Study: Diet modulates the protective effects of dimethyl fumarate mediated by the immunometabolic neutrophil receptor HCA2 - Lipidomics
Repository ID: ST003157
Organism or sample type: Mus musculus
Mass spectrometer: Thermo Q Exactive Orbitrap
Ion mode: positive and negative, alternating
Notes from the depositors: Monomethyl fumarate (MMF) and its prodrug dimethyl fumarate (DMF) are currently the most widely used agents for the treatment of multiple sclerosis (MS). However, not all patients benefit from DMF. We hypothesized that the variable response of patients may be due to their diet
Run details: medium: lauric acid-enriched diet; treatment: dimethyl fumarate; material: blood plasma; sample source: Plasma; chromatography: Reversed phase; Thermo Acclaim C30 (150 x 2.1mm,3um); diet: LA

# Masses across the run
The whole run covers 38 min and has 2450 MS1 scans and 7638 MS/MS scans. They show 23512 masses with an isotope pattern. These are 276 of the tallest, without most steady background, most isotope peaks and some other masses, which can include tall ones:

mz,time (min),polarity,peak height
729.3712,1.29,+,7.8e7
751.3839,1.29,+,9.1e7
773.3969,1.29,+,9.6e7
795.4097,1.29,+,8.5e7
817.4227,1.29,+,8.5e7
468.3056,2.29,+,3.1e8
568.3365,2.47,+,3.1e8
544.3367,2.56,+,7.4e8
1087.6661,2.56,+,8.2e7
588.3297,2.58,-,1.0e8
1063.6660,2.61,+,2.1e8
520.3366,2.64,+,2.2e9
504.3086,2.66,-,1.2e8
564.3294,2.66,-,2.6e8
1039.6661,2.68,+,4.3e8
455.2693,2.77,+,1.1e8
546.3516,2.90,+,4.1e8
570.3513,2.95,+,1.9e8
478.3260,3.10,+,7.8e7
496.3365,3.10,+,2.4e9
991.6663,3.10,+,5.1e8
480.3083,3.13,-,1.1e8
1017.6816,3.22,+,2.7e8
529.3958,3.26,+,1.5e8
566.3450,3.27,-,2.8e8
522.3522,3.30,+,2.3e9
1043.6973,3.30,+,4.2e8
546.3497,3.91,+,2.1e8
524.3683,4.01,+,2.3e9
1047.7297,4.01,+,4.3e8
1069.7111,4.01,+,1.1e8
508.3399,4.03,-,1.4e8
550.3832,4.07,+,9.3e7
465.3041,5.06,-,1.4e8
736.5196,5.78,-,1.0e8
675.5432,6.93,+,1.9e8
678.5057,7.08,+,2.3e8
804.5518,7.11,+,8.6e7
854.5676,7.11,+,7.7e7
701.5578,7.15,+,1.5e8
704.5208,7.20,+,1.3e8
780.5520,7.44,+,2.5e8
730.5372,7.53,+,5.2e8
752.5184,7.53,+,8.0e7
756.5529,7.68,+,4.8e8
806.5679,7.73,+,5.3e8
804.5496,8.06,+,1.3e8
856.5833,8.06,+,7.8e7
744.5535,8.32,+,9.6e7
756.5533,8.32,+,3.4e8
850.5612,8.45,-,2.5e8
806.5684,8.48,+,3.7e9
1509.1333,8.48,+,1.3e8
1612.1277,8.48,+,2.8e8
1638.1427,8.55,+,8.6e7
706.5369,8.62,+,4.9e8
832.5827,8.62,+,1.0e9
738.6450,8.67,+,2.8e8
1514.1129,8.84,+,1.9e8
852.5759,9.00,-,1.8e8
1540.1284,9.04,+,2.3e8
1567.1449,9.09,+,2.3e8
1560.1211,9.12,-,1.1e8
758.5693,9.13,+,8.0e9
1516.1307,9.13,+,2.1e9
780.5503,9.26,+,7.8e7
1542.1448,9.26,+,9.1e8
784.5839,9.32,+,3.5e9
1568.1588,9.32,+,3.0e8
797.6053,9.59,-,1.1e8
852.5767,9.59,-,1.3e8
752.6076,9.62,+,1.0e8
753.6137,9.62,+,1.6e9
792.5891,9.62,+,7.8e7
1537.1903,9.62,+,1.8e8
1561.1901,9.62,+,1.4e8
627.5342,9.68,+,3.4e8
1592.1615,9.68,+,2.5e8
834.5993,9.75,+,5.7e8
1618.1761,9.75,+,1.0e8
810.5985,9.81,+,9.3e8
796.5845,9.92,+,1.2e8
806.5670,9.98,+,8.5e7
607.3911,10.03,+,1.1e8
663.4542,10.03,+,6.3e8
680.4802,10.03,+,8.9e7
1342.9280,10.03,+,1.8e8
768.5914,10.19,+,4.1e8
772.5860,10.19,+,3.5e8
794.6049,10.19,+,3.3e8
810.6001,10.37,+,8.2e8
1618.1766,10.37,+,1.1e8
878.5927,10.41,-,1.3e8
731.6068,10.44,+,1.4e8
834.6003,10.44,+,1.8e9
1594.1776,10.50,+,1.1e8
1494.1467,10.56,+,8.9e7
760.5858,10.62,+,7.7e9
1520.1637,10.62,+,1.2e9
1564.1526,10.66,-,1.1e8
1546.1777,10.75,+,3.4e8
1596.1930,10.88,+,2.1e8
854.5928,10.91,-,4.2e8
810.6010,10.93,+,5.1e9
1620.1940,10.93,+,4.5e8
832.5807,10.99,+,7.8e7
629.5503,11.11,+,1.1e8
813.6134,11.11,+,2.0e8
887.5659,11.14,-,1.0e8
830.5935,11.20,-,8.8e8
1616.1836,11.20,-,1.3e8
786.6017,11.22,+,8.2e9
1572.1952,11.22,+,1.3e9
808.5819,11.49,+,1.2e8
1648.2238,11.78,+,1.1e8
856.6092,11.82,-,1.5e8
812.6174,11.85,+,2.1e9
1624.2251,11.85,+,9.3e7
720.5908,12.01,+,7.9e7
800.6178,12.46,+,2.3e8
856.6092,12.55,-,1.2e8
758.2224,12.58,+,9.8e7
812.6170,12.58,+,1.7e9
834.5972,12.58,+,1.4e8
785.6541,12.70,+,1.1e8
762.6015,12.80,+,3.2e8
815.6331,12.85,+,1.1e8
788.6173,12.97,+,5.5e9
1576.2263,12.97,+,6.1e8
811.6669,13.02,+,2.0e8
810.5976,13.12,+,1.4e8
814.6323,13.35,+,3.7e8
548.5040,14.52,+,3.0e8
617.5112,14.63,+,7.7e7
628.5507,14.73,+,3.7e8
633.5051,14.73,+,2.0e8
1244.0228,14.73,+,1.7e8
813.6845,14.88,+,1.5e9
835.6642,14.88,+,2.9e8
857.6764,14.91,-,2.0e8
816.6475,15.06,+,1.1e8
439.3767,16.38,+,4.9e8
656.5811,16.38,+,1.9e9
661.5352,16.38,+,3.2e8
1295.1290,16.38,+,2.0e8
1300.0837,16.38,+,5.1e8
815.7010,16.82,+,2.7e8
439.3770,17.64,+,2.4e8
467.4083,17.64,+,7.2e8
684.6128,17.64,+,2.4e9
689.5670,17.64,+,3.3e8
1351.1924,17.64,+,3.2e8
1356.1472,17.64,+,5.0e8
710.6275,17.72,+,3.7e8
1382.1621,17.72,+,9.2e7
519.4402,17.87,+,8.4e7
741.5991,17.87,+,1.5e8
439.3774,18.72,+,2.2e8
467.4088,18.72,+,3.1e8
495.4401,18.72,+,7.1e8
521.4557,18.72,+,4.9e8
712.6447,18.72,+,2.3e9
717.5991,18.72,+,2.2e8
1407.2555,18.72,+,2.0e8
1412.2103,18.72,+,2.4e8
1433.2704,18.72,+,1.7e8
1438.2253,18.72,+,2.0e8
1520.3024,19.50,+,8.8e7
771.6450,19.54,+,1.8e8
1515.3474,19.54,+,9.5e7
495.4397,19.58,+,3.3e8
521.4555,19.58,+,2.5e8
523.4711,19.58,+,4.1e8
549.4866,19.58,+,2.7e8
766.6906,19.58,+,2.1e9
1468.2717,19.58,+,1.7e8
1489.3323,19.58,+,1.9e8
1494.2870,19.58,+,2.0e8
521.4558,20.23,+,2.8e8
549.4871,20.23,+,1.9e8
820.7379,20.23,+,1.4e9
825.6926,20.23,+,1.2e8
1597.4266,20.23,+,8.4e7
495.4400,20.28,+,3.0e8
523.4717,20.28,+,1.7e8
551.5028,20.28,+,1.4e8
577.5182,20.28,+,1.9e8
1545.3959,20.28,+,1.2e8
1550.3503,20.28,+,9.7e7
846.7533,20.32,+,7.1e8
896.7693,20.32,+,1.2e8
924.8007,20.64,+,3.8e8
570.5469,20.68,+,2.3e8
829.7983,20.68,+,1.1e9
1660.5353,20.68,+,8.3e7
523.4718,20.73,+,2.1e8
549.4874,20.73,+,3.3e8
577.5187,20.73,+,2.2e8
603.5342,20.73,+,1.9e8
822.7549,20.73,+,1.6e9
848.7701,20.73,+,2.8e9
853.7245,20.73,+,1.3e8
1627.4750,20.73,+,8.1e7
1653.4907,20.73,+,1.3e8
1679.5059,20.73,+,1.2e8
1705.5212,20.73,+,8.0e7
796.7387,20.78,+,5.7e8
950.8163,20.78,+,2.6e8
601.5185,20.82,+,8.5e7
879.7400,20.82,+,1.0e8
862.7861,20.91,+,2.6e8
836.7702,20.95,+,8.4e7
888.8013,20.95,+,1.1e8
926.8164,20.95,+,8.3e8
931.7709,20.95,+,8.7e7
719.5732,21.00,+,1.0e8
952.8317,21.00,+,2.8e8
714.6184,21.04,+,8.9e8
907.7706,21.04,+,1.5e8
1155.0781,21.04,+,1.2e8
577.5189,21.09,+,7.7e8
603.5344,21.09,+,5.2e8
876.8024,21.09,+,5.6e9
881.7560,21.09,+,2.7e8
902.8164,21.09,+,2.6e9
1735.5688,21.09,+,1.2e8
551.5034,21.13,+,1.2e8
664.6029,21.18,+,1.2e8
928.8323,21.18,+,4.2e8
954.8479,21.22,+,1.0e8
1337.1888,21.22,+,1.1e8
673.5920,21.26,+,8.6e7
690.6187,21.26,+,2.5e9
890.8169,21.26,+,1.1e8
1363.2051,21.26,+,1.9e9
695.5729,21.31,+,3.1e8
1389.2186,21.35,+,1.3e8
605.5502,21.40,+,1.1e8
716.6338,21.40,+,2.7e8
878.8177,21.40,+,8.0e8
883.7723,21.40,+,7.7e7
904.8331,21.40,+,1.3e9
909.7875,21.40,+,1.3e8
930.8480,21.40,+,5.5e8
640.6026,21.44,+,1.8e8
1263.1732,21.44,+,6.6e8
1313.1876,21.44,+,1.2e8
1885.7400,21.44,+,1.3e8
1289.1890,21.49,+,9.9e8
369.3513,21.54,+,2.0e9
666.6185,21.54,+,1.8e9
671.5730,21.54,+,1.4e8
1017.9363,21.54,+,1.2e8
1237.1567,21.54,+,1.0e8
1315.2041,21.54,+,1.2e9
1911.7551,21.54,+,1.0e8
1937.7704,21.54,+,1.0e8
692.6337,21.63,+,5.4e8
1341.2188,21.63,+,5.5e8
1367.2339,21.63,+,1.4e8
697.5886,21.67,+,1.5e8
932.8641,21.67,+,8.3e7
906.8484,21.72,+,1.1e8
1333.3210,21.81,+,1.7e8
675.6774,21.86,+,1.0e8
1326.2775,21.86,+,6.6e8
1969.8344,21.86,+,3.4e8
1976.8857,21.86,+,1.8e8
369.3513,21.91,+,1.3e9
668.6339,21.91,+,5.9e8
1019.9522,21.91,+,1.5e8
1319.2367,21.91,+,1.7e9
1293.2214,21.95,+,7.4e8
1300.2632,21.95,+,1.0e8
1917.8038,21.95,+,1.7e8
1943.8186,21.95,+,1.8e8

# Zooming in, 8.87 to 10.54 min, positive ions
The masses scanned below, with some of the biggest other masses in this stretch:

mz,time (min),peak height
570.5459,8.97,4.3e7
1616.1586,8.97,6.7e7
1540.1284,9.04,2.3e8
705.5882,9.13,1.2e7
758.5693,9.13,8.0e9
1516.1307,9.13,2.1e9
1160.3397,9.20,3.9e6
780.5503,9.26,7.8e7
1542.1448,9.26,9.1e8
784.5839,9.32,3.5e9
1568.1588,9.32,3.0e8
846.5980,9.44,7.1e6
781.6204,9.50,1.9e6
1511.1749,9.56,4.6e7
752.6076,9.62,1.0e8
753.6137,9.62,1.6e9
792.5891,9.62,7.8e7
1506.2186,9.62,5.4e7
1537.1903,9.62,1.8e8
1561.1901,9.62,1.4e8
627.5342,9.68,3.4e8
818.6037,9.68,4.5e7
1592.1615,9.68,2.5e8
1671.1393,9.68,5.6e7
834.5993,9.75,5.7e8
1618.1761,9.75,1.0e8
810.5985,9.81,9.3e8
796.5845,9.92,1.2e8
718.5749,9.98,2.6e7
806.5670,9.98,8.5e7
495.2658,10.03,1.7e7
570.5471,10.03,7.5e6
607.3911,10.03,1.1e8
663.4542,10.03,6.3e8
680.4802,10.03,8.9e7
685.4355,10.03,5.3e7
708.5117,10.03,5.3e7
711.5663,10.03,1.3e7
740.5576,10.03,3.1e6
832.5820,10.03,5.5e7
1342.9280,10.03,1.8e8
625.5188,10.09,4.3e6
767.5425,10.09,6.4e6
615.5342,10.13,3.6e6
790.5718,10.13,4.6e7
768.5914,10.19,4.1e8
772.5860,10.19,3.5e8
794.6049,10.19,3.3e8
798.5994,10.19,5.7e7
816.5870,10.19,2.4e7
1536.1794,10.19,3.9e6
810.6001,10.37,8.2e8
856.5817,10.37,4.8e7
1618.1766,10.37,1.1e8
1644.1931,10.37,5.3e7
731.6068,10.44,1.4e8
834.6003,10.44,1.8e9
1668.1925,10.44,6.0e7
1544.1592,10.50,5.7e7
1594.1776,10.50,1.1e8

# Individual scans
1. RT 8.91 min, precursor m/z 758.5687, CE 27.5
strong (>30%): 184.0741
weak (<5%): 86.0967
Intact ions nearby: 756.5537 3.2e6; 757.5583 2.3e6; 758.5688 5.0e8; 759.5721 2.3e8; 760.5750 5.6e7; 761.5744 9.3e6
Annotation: [M+H]+ of PC 34:2, C42H80NO8P. (p = 0.99)

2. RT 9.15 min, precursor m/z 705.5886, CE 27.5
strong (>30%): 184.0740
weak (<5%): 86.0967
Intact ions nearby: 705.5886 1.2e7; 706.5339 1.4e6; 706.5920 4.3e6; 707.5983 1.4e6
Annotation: Composition C39H82N2O6P+; not identified further. (p = 1.00) Class: Sphingolipids.

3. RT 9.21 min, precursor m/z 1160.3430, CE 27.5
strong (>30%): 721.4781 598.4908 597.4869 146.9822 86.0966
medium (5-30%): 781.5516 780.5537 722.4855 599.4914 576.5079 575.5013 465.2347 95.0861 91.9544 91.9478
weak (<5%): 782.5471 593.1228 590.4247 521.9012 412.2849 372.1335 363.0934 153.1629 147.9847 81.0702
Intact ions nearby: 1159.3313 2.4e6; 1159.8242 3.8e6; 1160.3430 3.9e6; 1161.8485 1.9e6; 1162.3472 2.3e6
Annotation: Low-mass fragments fit 95.0861 C7H11+, 86.0966 C5H12N+. Often a marker: 86.0966 (leucine or isoleucine immonium); isomers are possible.

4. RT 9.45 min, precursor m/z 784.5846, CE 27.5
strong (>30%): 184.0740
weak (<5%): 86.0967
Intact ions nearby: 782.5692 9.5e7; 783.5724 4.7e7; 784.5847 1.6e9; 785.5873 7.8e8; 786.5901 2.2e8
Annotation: Ion C44H83NO8P+, likely [M+H]+ of C44H82NO8P; structure open. (p = 0.91)

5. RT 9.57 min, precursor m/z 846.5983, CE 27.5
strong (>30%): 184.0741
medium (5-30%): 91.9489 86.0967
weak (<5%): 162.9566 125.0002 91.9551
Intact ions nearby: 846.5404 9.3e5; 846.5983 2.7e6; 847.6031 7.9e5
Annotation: Formula only (level 4): ion C49H85NO8P+; adduct uncertain.

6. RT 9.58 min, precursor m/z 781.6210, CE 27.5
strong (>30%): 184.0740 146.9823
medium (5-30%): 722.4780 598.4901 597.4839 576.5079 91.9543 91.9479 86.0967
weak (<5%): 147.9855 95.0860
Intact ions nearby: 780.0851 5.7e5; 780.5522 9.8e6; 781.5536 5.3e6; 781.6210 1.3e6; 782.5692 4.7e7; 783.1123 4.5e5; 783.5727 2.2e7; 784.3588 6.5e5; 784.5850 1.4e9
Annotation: Fragments: 184.0740 C5H15NO4P+, 86.0967 C5H12N+. [M+H]+ of SM 40:4;O2, C45H85N2O6P. (p = 0.91)

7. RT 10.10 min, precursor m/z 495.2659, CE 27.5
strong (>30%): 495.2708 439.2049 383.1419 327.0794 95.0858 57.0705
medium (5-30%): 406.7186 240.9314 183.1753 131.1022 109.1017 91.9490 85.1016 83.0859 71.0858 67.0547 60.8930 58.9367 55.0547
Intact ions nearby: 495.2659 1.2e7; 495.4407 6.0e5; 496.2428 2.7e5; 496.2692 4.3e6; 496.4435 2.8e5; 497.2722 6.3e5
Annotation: [M+H]+ of C30H39O4P; a weak lead is tris(4-tert-butylphenyl) phosphate, CC(C)(C)c1ccc(OP(=O)(Oc2ccc(C(C)(C)C)cc2)Oc2ccc(C(C)(C)C)cc2)cc1 or something close to it. (p = 0.50). Class: Organic phosphoric acids and derivatives.
Candidates for C30H39O4P [M+H]+, with the chance of each:
tris(4-tert-butylphenyl) phosphate, CC(C)(C)c1ccc(OP(=O)(Oc2ccc(C(C)(C)C)cc2)Oc2ccc(C(C)(C)C)cc2)cc1, p=42%
Tris(tert-butylphenyl) phosphate, CC(C)(C)c1ccccc1OP(=O)(Oc1ccccc1C(C)(C)C)Oc1ccccc1C(C)(C)C, p=10%
tris[4-(2-methylpropyl)phenyl] phosphate, CC(C)Cc1ccc(OP(=O)(Oc2ccc(CC(C)C)cc2)Oc2ccc(CC(C)C)cc2)cc1, p=3%
something else, p=45%

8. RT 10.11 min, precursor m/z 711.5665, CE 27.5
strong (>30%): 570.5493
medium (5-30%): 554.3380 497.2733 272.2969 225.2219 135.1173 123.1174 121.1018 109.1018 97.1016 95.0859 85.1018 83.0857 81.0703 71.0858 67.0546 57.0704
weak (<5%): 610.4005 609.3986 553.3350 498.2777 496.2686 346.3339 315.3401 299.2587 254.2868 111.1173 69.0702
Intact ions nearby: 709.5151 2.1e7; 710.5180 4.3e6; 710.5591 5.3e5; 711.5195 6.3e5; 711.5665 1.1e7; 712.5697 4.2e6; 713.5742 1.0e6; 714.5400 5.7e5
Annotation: Precursor loses C2H8NO4P to 570.5493. Low-mass fragments fit 109.1018 C8H13+, 95.0859 C7H11+, 81.0703 C6H9+, 71.0858 C5H11+, 57.0704 C4H9+.

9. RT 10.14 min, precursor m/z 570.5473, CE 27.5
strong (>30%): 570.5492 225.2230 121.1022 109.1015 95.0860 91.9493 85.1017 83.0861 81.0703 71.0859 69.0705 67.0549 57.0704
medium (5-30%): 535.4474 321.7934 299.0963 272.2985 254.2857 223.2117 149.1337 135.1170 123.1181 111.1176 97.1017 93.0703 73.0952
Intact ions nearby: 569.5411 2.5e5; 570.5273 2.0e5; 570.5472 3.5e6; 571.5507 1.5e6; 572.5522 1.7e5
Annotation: Candidate ion formulas, none certain: C35H72NO4+ 0.70. Low-mass fragments fit 109.1015 C8H13+, 95.0860 C7H11+, 81.0703 C6H9+, 71.0859 C5H11+, 57.0704 C4H9+.

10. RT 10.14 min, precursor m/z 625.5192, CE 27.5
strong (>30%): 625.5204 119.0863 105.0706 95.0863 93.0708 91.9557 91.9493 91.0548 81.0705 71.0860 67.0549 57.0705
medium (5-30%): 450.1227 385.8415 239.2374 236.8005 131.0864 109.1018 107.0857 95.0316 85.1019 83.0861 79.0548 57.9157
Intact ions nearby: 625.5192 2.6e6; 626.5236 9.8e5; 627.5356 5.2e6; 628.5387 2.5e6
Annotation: Fragments: 105.0706 C8H9+, 95.0863 C7H11+, 91.0548 C7H7+, 81.0705 C6H9+, 67.0549 C5H7+, 57.0705 C4H9+. Tentative composition C41H69O4+. (p = 0.59)

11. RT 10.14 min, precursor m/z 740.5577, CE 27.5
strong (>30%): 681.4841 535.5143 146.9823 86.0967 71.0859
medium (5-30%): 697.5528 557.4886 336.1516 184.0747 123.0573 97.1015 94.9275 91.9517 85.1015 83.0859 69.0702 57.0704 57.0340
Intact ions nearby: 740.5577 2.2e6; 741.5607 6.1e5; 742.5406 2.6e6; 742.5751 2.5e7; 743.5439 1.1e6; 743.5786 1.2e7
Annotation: Ion C40H80NNaO7P+, likely [M+Na]+ of C40H80NO7P; structure open. (p = 0.90)

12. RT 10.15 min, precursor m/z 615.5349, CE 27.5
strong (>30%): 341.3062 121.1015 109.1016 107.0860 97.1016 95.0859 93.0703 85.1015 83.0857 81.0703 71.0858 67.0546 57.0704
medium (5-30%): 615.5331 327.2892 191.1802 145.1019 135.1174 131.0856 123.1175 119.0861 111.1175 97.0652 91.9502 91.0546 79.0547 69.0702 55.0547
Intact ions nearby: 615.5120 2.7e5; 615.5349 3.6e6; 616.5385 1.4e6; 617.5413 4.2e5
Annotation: Candidate ion formulas, none certain: C40H71O4+ 0.71. If right, neutral C40H70O4, [M+H]+. Under C40H71O4+: assigned ions: 341.3062 C21H41O3+, 95.0859 C7H11+.

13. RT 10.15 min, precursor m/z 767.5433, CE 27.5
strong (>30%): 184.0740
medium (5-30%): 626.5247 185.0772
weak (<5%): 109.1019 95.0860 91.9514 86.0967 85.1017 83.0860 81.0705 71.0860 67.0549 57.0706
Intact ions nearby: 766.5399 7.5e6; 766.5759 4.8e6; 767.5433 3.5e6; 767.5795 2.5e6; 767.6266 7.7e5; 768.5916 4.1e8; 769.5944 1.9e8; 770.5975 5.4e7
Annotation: Composition C43H77NO8P+; not identified further. (p = 0.96) Class: Glycerophospholipids. What was isolated is the M+1 isotope of that ion.

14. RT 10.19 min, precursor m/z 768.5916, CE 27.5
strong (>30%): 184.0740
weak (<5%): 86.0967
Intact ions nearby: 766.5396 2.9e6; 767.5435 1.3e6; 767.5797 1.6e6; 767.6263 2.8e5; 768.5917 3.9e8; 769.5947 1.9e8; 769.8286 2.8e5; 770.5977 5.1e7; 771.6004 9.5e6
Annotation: Ion C44H83NO7P+, likely [M+H]+ of C44H82NO7P; structure open. (p = 0.82) Class: Glycerophospholipids.

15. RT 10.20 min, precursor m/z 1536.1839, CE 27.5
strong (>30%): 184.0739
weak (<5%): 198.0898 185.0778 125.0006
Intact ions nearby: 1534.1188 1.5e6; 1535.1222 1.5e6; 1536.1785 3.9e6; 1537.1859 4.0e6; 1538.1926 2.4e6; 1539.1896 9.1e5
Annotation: Elutes with scan 14, and together they fit one molecule, C44H82NO7P, as [M+H]+ there and [2M+H]+ here. Likely the lipid PC O-36:4 (C44H82NO7P, [2M+H]+). Another ion of the same compound would help confirm this. (p = 0.73)

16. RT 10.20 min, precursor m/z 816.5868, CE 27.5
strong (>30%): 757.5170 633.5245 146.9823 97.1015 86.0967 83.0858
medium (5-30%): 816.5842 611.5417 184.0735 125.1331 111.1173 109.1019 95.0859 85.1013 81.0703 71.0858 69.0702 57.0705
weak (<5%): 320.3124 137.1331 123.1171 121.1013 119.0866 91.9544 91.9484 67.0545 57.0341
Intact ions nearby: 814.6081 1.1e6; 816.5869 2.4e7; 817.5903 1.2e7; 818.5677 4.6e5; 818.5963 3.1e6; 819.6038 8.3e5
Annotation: Likely the lipid PC O-38:5 (C46H84NO7P, [M+Na]+). Another ion of the same compound would help confirm this. (p = 0.90)

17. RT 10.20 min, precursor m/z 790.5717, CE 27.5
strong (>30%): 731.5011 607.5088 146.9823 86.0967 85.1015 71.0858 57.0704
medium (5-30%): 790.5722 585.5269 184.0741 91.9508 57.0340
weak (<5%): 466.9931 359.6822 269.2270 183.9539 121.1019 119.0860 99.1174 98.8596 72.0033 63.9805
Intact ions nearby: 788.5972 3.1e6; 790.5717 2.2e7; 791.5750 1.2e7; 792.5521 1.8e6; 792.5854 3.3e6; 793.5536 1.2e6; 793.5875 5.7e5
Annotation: Elutes with scan 14, and the two masses fit one molecule, C44H82NO7P, as [M+H]+ there and [M+Na]+ here. So this ion is probably C44H82NNaO7P+.

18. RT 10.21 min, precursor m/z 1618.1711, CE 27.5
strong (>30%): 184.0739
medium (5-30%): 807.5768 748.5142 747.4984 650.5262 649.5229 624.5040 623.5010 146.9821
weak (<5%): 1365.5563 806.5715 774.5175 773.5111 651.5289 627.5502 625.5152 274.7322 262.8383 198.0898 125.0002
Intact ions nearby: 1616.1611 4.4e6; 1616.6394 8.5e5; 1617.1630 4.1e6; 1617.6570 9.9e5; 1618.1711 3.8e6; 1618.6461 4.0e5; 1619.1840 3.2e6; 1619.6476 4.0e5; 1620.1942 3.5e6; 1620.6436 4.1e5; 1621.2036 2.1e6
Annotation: Tentative composition C90H168N2NaO16P2+.

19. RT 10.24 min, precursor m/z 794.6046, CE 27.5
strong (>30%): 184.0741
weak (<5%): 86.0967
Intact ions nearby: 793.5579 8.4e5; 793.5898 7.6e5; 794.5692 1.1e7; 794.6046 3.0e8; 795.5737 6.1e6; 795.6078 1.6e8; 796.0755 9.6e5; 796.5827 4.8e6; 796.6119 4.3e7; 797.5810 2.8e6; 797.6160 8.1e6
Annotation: Appears at about the same time as scan 16, and together they fit one molecule, C46H84NO7P, as [M+Na]+ there and [M+H]+ here. Assigned product ions: 184.0741 C5H15NO4P+, 86.0967 C5H12N+. [M+H]+ of PC O-38:5, C46H84NO7P (rule-based lipid annotation).

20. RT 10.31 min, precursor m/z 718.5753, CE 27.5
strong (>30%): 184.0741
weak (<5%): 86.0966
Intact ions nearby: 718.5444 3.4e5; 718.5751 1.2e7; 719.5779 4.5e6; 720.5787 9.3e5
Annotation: Comes out with scan 11, and together they fit one molecule, C40H80NO7P, as [M+Na]+ there and [M+H]+ here. [M+H]+ of PC O-32:1, C40H80NO7P. (p = 0.92)

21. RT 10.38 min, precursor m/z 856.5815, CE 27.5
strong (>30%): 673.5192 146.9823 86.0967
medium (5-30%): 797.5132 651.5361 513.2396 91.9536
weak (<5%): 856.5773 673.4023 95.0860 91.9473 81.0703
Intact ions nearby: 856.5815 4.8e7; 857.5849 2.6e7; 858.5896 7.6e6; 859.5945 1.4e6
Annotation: Ion C48H84NNaO8P+, likely [M+Na]+ of C48H84NO8P; structure open. (p = 0.88) Class: Glycerophospholipids.

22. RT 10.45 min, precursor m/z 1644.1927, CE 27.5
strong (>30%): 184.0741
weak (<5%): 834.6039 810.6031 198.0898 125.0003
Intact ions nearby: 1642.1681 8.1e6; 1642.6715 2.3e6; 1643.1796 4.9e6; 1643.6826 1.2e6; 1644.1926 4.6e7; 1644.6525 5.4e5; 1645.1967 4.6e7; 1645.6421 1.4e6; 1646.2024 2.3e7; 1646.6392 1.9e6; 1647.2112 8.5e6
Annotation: Tentative composition C94H169N2O16P2+.

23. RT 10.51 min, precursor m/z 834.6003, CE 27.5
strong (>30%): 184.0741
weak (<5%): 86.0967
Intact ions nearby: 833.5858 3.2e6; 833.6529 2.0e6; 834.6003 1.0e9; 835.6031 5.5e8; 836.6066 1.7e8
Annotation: Comes out with scan 21, and the two masses fit one molecule, C48H84NO8P, as [M+Na]+ there and [M+H]+ here. Peaks explained: 184.0741 C5H15NO4P+, 86.0967 C5H12N+. Level 3: PC 40:6 | C48H84NO8P | [M+H]+.

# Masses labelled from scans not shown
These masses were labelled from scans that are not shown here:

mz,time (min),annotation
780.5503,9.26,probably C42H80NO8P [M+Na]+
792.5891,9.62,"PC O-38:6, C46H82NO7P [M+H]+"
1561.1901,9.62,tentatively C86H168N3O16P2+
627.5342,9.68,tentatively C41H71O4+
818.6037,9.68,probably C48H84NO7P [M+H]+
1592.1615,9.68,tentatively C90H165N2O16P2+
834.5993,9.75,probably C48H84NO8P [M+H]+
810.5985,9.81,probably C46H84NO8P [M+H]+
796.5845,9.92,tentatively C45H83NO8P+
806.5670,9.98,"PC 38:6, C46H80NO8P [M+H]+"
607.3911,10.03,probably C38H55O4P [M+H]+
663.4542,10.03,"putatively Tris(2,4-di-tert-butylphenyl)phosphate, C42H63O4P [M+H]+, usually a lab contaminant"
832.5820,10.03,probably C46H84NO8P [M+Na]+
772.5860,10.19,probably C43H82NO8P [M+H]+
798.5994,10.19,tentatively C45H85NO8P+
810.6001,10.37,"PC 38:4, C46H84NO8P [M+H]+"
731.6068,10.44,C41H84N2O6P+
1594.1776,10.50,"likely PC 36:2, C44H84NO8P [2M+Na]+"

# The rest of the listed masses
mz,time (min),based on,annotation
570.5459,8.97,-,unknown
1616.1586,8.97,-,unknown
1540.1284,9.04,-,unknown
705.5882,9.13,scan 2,C39H82N2O6P+
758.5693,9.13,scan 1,"PC 34:2, C42H80NO8P [M+H]+"
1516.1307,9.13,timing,probably [2M+H]+ of the molecule that gives 758.5693 (PC 34:2)
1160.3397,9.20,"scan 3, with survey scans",probably an isotope peak of 1159.3322
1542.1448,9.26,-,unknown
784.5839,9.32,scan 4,probably C44H82NO8P [M+H]+
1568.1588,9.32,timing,probably [2M+H]+ of the molecule that gives 784.5839 (C44H82NO8P)
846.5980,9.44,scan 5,C49H85NO8P+
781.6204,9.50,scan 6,"SM 40:4;O2, C45H85N2O6P [M+H]+"
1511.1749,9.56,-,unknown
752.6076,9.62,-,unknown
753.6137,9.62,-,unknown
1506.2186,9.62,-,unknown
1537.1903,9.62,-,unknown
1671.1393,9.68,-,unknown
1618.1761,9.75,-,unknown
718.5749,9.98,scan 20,"PC O-32:1, C40H80NO7P [M+H]+"
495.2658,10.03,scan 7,"tentatively tris(4-tert-butylphenyl) phosphate or an isomer, C30H39O4P [M+H]+, usually a lab contaminant"
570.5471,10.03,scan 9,unknown
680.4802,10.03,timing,"probably [M+NH4]+ of the molecule that gives 663.4542 (putatively Tris(2,4-di-tert-butylphenyl)phosphate), usually a lab contaminant"
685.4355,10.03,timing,"probably [M+Na]+ of the molecule that gives 663.4542 (putatively Tris(2,4-di-tert-butylphenyl)phosphate), usually a lab contaminant"
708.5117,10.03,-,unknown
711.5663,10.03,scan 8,unknown
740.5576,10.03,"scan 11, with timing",probably [M+Na]+ of the molecule that gives 718.5749 (PC O-32:1)
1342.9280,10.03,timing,"probably [2M+NH4]+ of the molecule that gives 663.4542 (putatively Tris(2,4-di-tert-butylphenyl)phosphate), usually a lab contaminant"
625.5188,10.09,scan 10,tentatively C41H69O4+
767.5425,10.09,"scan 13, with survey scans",probably an isotope peak of 766.5390
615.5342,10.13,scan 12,unknown
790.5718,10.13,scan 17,probably C44H82NO7P [M+Na]+
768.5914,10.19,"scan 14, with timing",probably [M+H]+ of the molecule that gives 1536.1794 (likely PC O-36:4)
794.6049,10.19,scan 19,"PC O-38:5, C46H84NO7P [M+H]+"
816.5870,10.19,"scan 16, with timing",probably [M+Na]+ of the molecule that gives 794.6049 (PC O-38:5)
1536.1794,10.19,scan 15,"likely PC O-36:4, C44H82NO7P [2M+H]+"
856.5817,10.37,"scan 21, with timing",probably [M+Na]+ of the molecule that gives 834.6003 (PC 40:6)
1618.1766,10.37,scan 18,tentatively C90H168N2NaO16P2+
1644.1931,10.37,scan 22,tentatively C94H169N2O16P2+
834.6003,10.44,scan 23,"PC 40:6, C48H84NO8P [M+H]+"
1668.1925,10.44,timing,probably [2M+H]+ of the molecule that gives 834.6003 (PC 40:6)
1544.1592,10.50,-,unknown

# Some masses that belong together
- At 9.13 min, 2 masses probably come from one molecule, PC 34:2 (C42H80NO8P): 758.5693 [M+H]+ and 1516.1307 [2M+H]+.
- At 9.32 min, 2 masses probably come from one molecule, C44H82NO8P: 784.5839 [M+H]+ and 1568.1588 [2M+H]+.
- At 9.98 min, 2 masses probably come from one molecule, PC O-32:1 (C40H80NO7P): 718.5749 [M+H]+ and 740.5576 [M+Na]+.
- At 10.03 min, 4 masses probably come from one molecule, putatively Tris(2,4-di-tert-butylphenyl)phosphate (C42H63O4P), usually a lab contaminant: 663.4542 [M+H]+, 685.4355 [M+Na]+, 680.4802 [M+NH4]+ and 1342.9280 [2M+NH4]+.
- At 10.19 min, 2 masses probably come from one molecule, PC O-38:5 (C46H84NO7P): 794.6049 [M+H]+ and 816.5870 [M+Na]+.
- At 10.19 min, 2 masses probably come from one molecule, likely PC O-36:4 (C44H82NO7P): 1536.1794 [2M+H]+ and 768.5914 [M+H]+.
- At 10.44 min, 3 masses probably come from one molecule, PC 40:6 (C48H84NO8P): 834.6003 [M+H]+, 856.5817 [M+Na]+ and 1668.1925 [2M+H]+.